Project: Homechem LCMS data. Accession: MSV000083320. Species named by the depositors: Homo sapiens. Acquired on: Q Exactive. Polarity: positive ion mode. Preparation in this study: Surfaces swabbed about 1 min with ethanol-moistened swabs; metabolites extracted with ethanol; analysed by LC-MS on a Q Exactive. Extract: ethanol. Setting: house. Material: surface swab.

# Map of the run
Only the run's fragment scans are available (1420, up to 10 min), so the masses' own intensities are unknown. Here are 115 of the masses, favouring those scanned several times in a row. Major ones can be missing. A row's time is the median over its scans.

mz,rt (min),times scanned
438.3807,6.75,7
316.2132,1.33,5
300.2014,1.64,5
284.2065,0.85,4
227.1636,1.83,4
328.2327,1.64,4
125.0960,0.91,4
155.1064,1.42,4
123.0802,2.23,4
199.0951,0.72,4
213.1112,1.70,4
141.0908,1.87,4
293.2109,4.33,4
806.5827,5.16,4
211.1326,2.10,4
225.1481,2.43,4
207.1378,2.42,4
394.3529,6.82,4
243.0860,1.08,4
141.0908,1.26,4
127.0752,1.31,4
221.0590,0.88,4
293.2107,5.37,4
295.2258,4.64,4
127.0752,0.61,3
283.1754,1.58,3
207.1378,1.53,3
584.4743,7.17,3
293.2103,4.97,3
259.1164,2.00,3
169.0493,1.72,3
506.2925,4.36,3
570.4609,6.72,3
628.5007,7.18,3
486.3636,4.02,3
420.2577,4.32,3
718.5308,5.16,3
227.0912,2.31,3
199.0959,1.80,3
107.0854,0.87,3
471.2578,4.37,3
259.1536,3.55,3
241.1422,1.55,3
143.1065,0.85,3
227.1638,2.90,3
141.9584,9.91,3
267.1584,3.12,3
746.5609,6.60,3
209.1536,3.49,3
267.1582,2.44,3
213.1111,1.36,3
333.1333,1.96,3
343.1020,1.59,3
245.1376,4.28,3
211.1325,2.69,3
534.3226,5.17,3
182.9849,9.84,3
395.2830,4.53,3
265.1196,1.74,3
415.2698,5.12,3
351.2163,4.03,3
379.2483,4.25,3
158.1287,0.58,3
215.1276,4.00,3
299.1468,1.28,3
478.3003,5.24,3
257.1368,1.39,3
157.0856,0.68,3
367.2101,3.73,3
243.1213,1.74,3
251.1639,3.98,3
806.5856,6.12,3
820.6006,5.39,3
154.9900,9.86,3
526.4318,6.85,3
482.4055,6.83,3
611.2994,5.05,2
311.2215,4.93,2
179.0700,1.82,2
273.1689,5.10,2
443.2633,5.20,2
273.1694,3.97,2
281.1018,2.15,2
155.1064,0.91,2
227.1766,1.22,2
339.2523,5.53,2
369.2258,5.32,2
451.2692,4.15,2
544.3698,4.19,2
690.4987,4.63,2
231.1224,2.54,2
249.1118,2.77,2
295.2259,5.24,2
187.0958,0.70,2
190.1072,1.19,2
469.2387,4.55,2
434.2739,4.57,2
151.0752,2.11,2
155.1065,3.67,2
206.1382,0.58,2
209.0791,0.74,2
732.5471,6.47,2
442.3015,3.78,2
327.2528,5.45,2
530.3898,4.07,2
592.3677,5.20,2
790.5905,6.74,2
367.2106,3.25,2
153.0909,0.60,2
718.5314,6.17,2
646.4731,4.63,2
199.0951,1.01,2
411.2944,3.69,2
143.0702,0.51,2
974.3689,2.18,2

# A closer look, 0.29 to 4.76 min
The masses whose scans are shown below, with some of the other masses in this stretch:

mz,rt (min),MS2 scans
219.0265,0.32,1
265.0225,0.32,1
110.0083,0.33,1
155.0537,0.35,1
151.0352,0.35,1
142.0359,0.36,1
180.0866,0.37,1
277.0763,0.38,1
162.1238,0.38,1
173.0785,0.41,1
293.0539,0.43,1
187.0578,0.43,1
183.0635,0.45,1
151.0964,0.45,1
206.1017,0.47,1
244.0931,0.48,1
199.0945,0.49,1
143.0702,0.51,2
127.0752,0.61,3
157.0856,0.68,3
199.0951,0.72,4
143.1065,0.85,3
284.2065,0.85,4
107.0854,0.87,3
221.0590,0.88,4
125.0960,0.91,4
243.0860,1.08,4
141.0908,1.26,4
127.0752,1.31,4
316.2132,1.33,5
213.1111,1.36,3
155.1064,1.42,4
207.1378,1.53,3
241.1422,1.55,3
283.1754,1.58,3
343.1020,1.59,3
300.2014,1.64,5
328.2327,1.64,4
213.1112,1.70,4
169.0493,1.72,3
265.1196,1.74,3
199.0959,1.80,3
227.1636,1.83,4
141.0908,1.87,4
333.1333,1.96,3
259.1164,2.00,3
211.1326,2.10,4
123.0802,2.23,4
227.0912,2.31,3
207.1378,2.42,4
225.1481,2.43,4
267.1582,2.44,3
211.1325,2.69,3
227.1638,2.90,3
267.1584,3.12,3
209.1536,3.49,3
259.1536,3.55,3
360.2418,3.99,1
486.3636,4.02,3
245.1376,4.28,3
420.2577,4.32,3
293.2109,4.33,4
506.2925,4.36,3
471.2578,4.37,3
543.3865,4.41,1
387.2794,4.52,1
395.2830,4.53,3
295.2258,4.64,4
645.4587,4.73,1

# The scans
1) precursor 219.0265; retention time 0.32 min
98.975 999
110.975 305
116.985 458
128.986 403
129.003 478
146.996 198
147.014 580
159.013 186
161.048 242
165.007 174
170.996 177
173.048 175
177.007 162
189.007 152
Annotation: Unassigned.

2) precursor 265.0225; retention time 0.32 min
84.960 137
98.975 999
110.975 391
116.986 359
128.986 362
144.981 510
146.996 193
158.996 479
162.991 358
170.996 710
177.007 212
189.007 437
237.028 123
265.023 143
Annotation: Probably not a sample metabolite as such: calcium adduct ion, CaC7H13O8+.

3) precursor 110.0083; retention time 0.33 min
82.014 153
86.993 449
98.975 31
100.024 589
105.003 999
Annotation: Probably not a sample metabolite as such: magnesium adduct ion, MgC3H4NO2+.

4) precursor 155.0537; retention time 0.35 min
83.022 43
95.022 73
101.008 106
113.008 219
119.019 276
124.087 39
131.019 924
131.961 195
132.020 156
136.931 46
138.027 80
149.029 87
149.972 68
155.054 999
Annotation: Tentative composition C3H8N4NaO2+.

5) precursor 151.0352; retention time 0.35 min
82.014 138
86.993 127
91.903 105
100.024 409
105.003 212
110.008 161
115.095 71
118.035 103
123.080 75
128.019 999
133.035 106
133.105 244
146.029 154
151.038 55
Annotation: Probably not a sample metabolite as such: magnesium adduct ion, MgC5H7N2O2+.

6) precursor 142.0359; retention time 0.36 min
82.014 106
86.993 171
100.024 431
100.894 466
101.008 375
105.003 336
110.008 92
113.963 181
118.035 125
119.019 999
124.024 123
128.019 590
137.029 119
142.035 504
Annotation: Probably not a sample metabolite as such: magnesium adduct ion, MgC4H8NO3+.

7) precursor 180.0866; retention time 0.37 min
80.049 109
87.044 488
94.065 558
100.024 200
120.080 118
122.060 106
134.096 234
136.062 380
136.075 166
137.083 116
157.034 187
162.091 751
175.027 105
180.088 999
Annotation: Ion formula C6H14NO5+; adduct and structure open. This scan alone may not settle the call.

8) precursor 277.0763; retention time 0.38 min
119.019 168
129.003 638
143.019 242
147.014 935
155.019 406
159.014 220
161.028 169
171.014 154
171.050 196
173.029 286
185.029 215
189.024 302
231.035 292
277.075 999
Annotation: Losses from the precursor: C2H6O to 231.035.

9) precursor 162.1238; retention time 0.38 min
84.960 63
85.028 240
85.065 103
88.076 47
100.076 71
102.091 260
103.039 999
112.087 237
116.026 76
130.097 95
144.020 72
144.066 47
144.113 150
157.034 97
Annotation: Tentative composition C6H16N3O2+.

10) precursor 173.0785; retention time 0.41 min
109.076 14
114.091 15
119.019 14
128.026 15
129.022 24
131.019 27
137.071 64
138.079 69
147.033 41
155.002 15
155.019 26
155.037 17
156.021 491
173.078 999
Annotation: Tentative composition C6H14NaO4+. Another ion of the same compound would help confirm this.

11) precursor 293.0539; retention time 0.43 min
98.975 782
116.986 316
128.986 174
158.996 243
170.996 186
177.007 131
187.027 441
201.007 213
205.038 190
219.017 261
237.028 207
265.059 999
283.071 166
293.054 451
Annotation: Probably not a sample metabolite as such: calcium adduct ion, CaC9H17O8+.

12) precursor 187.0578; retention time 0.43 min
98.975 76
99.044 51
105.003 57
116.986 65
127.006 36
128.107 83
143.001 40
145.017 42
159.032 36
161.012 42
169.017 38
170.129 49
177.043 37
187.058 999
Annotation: No annotation.

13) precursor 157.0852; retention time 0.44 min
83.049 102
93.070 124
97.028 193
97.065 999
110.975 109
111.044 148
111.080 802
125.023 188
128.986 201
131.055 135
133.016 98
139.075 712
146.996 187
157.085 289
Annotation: Likely formula C8H12O3 ([M+H]+, ion C8H13O3+). This scan alone may not settle the call.
Annotated peaks: m/z 83.049 C5H7O+; m/z 93.070 C7H9+; m/z 97.028 C5H5O2+; m/z 97.065 C6H9O+; m/z 111.044 C6H7O2+; m/z 111.080 C7H11O+; m/z 139.075 C8H11O2+; m/z 157.085 C8H13O3+ precursor

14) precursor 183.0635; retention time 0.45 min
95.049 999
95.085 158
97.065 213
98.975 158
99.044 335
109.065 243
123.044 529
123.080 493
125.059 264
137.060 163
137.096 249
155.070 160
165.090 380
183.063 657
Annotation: Fragments with one fitting formula: 155.070 C8H11O3+, 125.059 C7H9O2+, 123.080 C8H11O+, 123.044 C7H7O2+, 109.065 C7H9O+, 99.044 C5H7O2+, 97.065 C6H9O+, 95.085 C7H11+, 95.049 C6H7O+.

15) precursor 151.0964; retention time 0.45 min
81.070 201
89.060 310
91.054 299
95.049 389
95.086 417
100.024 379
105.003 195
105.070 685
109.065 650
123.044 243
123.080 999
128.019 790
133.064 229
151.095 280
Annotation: Tentative composition C6H15O4+.

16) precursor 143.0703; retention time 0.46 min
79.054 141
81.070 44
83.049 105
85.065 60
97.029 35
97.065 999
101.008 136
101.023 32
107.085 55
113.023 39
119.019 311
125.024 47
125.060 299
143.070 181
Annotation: Likely formula C7H10O3 ([M+H]+, ion C7H11O3+).
Annotated peaks: m/z 79.054 C6H7+; m/z 81.070 C6H9+; m/z 83.049 C5H7O+; m/z 85.065 C5H9O+; m/z 97.065 C6H9O+; m/z 125.060 C7H9O2+; m/z 143.070 C7H11O3+ precursor

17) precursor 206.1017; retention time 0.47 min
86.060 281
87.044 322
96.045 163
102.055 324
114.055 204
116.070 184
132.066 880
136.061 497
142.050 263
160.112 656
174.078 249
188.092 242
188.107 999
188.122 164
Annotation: Likely formula C8H15NO5 ([M+H]+, ion C8H16NO5+).

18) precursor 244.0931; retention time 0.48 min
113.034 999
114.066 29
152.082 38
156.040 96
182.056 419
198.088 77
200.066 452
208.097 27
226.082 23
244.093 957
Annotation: Tentative composition C9H14N3O5+. This scan alone may not settle the call.
Annotated peaks: m/z 113.034 C4H5N2O2+; m/z 156.040 C5H6N3O3+; m/z 182.056 C7H8N3O3+; m/z 198.088 C8H12N3O3+; m/z 200.066 C7H10N3O4+; m/z 244.093 C9H14N3O5+ precursor

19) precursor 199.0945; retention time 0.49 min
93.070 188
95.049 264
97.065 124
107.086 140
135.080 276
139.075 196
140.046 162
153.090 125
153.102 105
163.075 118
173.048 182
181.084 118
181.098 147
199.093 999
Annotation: Tentative composition C6H11N6O2+. This scan alone may not settle the call.

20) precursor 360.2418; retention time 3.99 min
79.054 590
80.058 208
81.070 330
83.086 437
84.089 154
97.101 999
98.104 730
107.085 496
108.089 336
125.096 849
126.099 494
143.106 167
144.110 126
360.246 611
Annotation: Fragments with one fitting formula: 143.106 C8H15O2+, 125.096 C8H13O+, 107.085 C8H11+, 97.101 C7H13+, 83.086 C6H11+, 81.070 C6H9+, 79.054 C6H7+.

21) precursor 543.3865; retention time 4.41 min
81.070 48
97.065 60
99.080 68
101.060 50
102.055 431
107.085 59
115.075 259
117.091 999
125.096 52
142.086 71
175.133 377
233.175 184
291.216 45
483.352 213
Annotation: Fragments with one fitting formula: 142.086 C7H12NO2+, 125.096 C8H13O+, 117.091 C6H13O2+, 115.075 C6H11O2+, 107.085 C8H11+, 102.055 C4H8NO2+, 101.060 C5H9O2+, 99.080 C6H11O+, 97.065 C6H9O+.

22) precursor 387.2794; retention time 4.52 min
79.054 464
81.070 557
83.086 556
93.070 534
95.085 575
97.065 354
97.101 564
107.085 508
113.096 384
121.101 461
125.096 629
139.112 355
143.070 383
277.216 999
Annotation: Fragments with one fitting formula: 143.070 C7H11O3+, 139.112 C9H15O+, 125.096 C8H13O+, 121.101 C9H13+, 113.096 C7H13O+, 107.085 C8H11+, 97.101 C7H13+, 97.065 C6H9O+, 95.085 C7H11+, 93.070 C7H9+, 83.086 C6H11+, 81.070 C6H9+, 79.054 C6H7+.

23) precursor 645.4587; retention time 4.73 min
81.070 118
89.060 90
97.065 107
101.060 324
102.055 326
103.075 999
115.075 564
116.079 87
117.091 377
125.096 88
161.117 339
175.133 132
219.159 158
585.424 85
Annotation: Formula candidates: C34H66N2O7P+, score 0.10. Fragments with one fitting formula: 161.117 C8H17O3+, 125.096 C8H13O+, 117.091 C6H13O2+, 115.075 C6H11O2+, 103.075 C5H11O2+, 102.055 C4H8NO2+, 101.060 C5H9O2+, 97.065 C6H9O+, 89.060 C4H9O2+, 81.070 C6H9+.

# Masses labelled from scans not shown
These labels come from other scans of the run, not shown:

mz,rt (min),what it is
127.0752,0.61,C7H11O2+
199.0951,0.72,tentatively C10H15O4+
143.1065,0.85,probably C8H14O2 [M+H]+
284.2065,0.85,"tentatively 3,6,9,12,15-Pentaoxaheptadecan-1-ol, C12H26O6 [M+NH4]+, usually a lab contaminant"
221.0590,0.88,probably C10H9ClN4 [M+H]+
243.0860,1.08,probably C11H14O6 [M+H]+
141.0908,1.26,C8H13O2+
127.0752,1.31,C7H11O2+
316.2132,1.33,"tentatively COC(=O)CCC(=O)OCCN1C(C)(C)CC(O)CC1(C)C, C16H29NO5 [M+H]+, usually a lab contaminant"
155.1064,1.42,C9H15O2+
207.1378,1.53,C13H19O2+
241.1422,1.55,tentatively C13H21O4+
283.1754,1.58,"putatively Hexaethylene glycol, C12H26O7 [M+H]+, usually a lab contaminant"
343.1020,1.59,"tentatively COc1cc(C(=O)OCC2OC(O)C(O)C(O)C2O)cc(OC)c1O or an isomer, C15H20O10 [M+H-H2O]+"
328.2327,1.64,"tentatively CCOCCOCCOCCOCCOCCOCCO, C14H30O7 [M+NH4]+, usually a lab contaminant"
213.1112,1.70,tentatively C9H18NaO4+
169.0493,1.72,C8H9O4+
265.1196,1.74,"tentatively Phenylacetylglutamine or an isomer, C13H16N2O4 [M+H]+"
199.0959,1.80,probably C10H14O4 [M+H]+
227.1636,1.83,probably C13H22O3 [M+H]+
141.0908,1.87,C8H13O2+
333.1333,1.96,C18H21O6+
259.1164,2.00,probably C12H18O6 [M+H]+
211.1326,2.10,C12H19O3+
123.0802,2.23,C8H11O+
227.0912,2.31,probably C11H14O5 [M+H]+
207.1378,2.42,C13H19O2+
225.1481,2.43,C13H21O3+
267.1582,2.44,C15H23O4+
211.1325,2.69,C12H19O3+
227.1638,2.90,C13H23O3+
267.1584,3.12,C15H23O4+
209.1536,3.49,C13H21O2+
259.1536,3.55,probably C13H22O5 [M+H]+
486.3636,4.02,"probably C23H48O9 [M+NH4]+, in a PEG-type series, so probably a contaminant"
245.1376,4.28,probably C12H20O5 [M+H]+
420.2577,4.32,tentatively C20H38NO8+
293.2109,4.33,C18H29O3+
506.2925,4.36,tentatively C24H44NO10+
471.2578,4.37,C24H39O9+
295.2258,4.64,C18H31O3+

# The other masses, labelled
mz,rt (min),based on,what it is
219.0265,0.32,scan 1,unassigned
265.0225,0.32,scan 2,probably a calcium adduct ion
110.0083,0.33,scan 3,probably a magnesium adduct ion
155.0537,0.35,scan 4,tentatively C3H8N4NaO2+
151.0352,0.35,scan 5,probably a magnesium adduct ion
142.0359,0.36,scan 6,probably a magnesium adduct ion
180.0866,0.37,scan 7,probably C6H14NO5+
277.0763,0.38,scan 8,unassigned
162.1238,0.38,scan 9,tentatively C6H16N3O2+
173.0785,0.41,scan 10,tentatively C6H14NaO4+
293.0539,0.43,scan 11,probably a calcium adduct ion
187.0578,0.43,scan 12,unassigned
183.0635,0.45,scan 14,unassigned
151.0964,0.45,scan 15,tentatively C6H15O4+
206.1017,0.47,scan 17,probably C8H15NO5 [M+H]+
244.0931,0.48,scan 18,tentatively C9H14N3O5+
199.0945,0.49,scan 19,tentatively C6H11N6O2+
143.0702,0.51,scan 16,probably C7H10O3 [M+H]+
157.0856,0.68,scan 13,probably C8H12O3 [M+H]+
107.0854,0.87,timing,probably [M+H-2H2O]+ of the molecule that gives 143.1065 (C8H14O2)
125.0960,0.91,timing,probably [M+H-H2O]+ of the molecule that gives 143.1065 (C8H14O2)
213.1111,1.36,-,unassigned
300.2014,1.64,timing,"probably [M+NH4]+ of the molecule that gives 283.1754 (putatively Hexaethylene glycol), usually a lab contaminant"
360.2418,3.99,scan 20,unassigned
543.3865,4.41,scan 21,unassigned
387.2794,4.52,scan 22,unassigned
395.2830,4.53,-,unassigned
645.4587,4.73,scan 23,unassigned

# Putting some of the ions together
- At 0.85 min, 3 masses probably come from one molecule, C8H14O2: 143.1065 [M+H]+, 125.0960 [M+H-H2O]+ and 107.0854 [M+H-2H2O]+.
- At 1.58 min, 2 masses probably come from one molecule, putatively Hexaethylene glycol (C12H26O7), usually a lab contaminant: 283.1754 [M+H]+ and 300.2014 [M+NH4]+.